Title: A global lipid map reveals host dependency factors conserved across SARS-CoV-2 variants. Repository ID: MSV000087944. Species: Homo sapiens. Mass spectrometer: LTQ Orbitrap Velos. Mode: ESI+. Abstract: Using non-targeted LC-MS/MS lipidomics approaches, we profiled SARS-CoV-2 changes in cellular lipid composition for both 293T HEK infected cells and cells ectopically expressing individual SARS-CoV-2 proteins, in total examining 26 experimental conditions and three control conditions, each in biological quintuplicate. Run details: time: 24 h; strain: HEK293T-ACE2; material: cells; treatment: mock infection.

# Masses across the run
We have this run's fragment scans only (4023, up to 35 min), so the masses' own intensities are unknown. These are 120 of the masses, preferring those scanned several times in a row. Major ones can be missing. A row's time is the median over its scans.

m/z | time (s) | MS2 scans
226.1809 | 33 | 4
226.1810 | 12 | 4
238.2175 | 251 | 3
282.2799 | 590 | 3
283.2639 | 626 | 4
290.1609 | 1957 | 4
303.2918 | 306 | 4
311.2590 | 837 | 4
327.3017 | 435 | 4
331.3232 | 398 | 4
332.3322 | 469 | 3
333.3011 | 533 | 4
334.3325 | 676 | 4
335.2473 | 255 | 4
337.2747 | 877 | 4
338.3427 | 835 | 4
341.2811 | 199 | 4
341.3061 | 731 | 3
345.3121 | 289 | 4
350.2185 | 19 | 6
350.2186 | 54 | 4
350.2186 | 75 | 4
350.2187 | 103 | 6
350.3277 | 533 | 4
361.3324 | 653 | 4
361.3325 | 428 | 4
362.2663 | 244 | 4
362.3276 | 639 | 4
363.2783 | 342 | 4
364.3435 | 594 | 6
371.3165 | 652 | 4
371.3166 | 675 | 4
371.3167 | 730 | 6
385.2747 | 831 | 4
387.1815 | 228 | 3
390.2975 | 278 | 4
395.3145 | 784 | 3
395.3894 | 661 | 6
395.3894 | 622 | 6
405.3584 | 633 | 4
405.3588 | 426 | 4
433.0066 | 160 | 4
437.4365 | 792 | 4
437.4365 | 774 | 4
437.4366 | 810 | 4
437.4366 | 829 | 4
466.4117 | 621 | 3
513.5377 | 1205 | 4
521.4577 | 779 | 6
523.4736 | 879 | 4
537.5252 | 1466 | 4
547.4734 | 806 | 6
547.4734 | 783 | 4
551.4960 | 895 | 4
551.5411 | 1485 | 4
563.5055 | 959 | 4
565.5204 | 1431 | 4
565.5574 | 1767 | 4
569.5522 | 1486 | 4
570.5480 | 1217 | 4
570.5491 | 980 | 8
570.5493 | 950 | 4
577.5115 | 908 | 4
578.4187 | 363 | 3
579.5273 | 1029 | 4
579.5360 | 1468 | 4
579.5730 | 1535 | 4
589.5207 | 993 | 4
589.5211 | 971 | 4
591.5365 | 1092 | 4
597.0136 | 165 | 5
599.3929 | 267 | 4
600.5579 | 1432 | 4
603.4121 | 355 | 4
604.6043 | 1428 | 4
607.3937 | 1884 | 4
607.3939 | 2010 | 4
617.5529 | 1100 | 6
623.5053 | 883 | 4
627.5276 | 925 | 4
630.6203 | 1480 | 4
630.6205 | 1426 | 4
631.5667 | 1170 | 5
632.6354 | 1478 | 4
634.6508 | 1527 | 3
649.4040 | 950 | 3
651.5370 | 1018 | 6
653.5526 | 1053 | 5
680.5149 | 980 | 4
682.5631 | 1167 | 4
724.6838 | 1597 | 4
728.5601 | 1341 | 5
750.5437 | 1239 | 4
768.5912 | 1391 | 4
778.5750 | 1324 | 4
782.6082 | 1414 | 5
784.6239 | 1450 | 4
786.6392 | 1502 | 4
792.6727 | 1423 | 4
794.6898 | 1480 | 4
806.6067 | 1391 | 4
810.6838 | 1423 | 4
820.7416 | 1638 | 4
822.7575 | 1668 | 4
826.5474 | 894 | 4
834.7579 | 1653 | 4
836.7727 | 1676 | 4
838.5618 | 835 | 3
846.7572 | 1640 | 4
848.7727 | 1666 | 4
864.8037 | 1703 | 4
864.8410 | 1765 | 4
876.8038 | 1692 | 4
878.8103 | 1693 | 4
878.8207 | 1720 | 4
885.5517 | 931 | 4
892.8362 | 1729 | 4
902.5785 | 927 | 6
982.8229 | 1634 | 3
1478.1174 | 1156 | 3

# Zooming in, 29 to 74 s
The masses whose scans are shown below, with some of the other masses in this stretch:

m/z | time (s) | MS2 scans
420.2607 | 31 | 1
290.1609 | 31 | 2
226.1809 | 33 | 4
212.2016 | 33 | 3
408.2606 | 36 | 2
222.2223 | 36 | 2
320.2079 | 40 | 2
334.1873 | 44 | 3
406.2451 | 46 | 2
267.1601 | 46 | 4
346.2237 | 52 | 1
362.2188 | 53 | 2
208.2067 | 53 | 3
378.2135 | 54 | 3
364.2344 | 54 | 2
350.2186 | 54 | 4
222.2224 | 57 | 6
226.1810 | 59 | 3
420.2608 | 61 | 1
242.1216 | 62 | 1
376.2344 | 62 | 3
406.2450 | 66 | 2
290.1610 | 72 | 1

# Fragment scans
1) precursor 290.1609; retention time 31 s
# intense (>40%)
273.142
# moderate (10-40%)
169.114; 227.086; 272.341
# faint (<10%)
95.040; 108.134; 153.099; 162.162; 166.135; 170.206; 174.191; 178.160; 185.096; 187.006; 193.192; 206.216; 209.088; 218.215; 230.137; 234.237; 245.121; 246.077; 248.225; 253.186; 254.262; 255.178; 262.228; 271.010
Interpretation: The ion is C13H24NO6+. A better scan would help confirm this. Some main peaks are unassigned, so the spectrum may be mixed.

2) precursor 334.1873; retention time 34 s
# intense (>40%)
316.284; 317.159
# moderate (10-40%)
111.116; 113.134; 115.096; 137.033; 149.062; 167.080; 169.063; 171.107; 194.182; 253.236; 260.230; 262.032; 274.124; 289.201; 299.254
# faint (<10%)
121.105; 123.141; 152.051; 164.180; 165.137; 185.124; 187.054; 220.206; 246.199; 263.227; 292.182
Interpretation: Fragments with one fitting formula: 113.134 C8H17+, 111.116 C8H15+. No formula scored well. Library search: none.

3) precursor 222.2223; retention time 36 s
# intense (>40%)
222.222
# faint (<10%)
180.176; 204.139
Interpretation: Best ion formula, uncertain: C15H28N+.

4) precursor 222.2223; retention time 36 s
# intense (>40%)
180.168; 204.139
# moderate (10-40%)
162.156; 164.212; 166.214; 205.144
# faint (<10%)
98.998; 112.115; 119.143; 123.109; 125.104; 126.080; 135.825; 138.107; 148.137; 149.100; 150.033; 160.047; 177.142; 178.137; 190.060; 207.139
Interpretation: Best ion formula, uncertain: C15H28N+. A better scan would help confirm this. Some main peaks are unassigned, so the spectrum may be mixed.

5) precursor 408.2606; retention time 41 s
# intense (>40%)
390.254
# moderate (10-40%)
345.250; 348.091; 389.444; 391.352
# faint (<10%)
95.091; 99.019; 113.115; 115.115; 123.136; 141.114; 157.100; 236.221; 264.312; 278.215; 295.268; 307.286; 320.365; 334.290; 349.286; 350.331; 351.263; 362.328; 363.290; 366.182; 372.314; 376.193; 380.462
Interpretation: Fragments with one fitting formula: 99.019 C3H3N2O2+. Tentative formulas, best first: C20H34N5O4+ 0.45. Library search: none.

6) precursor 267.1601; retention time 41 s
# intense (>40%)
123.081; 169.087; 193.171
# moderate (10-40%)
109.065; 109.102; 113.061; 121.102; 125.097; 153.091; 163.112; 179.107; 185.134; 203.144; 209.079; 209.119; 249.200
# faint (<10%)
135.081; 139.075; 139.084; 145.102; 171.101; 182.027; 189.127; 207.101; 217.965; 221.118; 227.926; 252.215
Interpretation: C15H23O4+; most likely C15H22O4 as [M+H]+. No structure assigned. Estimated probability 0.84.
Fragment ions: 221.118 C13H17O3+ (loss of C2H6O) | 209.119 C12H17O3+ (loss of C3H6O) | 207.101 C12H15O3+ (loss of C3H8O) | 203.144 C14H19O+ (loss of CH2O2 + H2O) | 189.127 C13H17O+ (loss of C2H6O3) | 185.134 C14H17+ | 179.107 C11H15O2+ (loss of C4H8O2) | 169.087 C9H13O3+ (loss of C6H10O) | 163.112 C11H15O+ (loss of C4H8O3) | 153.091 C9H13O2+ (loss of C6H10O2) | 145.102 C11H13+ (loss of C4H10O4) | 139.075 C8H11O2+ (loss of C7H12O2) | 135.081 C9H11O+ (loss of C6H12O3) | 125.097 C8H13O+ (loss of C7H10O3) | 123.081 C8H11O+ (loss of C7H12O3) | 121.102 C9H13+ (loss of C6H10O4) | 113.061 C6H9O2+ (loss of C9H14O2) | 109.102 C8H13+ (loss of C7H10O4) | 109.065 C7H9O+ (loss of C8H14O3)

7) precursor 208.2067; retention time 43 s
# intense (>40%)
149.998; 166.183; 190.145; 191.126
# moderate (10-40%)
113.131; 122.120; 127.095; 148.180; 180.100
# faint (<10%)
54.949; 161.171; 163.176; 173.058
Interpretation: Best ion formula, uncertain: C14H26N+. Some main peaks are unassigned, so the spectrum may be mixed.

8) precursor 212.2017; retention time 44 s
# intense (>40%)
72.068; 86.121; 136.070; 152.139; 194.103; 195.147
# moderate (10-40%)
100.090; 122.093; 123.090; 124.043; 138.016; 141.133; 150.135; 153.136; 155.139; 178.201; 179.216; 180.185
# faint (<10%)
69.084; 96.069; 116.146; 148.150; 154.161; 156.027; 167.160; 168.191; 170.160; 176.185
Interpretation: Best ion formula, uncertain: C13H26NO+. Some main peaks are unassigned, so the spectrum may be mixed.

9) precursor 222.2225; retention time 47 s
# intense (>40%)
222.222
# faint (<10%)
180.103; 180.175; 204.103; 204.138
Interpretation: Best ion formula, uncertain: C15H28N+. A better scan would help confirm this.

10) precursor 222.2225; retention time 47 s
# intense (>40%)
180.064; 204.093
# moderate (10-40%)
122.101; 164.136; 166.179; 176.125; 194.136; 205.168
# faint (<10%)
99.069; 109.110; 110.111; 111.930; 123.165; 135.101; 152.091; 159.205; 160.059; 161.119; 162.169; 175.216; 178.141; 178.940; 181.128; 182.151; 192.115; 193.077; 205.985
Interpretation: Best ion formula, uncertain: C15H28N+. A better scan would help confirm this. Some main peaks are unassigned, so the spectrum may be mixed.

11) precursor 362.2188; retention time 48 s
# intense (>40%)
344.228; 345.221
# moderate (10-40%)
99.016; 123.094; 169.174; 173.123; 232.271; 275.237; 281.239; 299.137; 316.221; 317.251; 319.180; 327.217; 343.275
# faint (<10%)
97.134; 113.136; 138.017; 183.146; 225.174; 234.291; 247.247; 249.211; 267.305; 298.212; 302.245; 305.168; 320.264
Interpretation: Best ion formula, uncertain: C17H32NO7+. The call may need more than this one scan. Some main peaks are unassigned, so the spectrum may be mixed.

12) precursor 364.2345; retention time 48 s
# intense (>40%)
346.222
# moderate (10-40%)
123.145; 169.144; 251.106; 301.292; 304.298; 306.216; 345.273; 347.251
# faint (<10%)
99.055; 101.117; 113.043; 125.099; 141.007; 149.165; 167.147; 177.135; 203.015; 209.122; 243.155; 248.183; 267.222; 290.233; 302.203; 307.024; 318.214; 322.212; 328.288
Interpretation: Tentative formulas, best first: C17H34NO7+ 0.30. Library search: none.

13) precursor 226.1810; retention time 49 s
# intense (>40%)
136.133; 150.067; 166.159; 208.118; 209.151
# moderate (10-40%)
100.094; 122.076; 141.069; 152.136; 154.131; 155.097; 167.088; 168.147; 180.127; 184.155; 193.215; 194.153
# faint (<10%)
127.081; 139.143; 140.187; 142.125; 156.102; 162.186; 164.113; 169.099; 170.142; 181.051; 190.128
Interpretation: Best ion formula, uncertain: C13H24NO2+. Some main peaks are unassigned, so the spectrum may be mixed.

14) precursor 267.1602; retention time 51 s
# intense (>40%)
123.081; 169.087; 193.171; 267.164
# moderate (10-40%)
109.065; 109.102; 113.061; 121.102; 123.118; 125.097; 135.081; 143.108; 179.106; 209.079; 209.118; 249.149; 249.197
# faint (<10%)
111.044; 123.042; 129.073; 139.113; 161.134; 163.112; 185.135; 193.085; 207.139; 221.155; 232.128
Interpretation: C15H23O4+; most likely C15H22O4 as [M+H]+. No structure assigned. Estimated probability 0.85.
Fragment ions: 249.149 C15H21O3+ (loss of H2O) | 221.155 C14H21O2+ (loss of CH2O2) | 209.118 C12H17O3+ (loss of C3H6O) | 207.139 C13H19O2+ (loss of C2H4O2) | 169.087 C9H13O3+ (loss of C6H10O) | 163.112 C11H15O+ (loss of C4H8O3) | 161.134 C12H17+ (loss of C3H6O4) | 143.108 C8H15O2+ (loss of C7H8O2) | 139.113 C9H15O+ (loss of C6H8O3) | 135.081 C9H11O+ (loss of C6H12O3) | 125.097 C8H13O+ (loss of C7H10O3) | 123.118 C9H15+ (loss of C6H8O4) | 123.081 C8H11O+ (loss of C7H12O3) | 121.102 C9H13+ (loss of C6H10O4) | 113.061 C6H9O2+ (loss of C9H14O2) | 111.044 C6H7O2+ (loss of C9H16O2) | 109.102 C8H13+ (loss of C7H10O4) | 109.065 C7H9O+ (loss of C8H14O3)

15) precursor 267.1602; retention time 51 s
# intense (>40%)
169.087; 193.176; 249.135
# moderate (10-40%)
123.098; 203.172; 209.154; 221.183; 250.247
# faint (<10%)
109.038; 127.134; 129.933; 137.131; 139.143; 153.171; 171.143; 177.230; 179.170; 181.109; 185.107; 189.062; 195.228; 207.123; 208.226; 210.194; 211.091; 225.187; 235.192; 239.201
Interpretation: The ion is C15H23O4+. A better scan would help confirm this. Some main peaks are unassigned, so the spectrum may be mixed.

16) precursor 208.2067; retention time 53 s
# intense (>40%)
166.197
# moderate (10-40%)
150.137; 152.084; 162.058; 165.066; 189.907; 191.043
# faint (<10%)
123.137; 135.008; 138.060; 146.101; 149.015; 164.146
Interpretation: Best ion formula, uncertain: C14H26N+. A better scan would help confirm this. Some main peaks are unassigned, so the spectrum may be mixed.

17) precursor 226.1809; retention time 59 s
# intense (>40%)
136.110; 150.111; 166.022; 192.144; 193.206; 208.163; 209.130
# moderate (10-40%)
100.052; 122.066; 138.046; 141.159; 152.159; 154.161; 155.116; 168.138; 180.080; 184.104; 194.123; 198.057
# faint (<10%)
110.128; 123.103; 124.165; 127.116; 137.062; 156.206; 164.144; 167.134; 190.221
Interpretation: Best ion formula, uncertain: C13H24NO2+. Some main peaks are unassigned, so the spectrum may be mixed.

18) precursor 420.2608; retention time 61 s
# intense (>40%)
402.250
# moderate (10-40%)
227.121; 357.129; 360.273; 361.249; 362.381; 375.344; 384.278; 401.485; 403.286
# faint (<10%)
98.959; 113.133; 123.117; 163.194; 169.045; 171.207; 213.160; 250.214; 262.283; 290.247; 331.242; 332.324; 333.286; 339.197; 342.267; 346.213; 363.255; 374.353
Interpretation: Losses from the precursor: H2O to 402.250. Fragments with one fitting formula: 123.117 C9H15+, 113.133 C8H17+. No formula scored well. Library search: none.

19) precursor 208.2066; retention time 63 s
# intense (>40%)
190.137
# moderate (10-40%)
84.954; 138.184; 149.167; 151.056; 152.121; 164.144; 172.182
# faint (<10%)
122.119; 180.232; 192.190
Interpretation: C14H26N+; most likely C14H25N as [M+H]+. No structure assigned. Some main peaks are unassigned, so the spectrum may be mixed.

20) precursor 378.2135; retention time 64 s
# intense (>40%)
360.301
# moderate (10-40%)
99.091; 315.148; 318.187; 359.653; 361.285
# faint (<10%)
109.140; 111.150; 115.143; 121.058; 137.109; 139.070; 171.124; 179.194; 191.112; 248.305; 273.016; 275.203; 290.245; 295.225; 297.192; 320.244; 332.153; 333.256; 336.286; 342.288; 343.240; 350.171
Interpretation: Fragments with one fitting formula: 137.109 C8H13N2+, 99.091 C5H11N2+. No formula scored well. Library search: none.

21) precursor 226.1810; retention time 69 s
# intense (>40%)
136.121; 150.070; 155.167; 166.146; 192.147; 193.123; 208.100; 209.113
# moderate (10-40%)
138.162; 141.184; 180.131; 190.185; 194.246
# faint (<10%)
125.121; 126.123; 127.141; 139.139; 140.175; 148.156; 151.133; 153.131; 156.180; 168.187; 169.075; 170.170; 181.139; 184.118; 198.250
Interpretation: Best ion formula, uncertain: C13H24NO2+. Some main peaks are unassigned, so the spectrum may be mixed.

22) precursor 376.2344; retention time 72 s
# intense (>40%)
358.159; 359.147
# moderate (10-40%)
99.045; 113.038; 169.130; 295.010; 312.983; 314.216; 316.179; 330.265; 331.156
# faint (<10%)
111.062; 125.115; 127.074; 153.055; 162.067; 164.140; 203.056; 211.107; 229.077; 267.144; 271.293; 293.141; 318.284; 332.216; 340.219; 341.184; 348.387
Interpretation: Best ion formula, uncertain: C18H34NO7+. The call may need more than this one scan. Some main peaks are unassigned, so the spectrum may be mixed.

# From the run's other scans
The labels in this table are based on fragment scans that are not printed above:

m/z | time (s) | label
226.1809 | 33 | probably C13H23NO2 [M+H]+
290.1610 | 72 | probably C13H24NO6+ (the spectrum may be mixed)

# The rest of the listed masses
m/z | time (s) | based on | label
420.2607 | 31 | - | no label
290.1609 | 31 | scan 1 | probably C13H24NO6+ (the spectrum may be mixed)
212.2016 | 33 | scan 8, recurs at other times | tentatively C13H26NO+ (the spectrum may be mixed) (perhaps background, or a peak's tail)
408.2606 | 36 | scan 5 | no label
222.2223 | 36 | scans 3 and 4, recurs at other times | tentatively C15H28N+ (perhaps background, or a peak's tail)
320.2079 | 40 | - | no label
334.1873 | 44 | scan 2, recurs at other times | no label (perhaps background, or a peak's tail)
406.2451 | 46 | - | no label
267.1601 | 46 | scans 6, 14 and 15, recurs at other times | probably C15H22O4 [M+H]+ (perhaps background, or a peak's tail)
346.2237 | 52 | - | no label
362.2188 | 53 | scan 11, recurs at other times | tentatively C17H32NO7+ (the spectrum may be mixed) (perhaps background, or a peak's tail)
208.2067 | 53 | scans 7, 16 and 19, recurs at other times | probably C14H25N [M+H]+ (the spectrum may be mixed) (perhaps background, or a peak's tail)
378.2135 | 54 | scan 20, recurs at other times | no label (perhaps background, or a peak's tail)
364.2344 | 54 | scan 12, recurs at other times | no label (perhaps background, or a peak's tail)
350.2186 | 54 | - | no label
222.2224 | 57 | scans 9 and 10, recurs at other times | tentatively C15H28N+ (perhaps background, or a peak's tail)
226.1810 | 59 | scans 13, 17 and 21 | tentatively C13H24NO2+ (the spectrum may be mixed)
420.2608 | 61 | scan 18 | no label
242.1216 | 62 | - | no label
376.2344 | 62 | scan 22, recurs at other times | tentatively C18H34NO7+ (the spectrum may be mixed) (perhaps background, or a peak's tail)
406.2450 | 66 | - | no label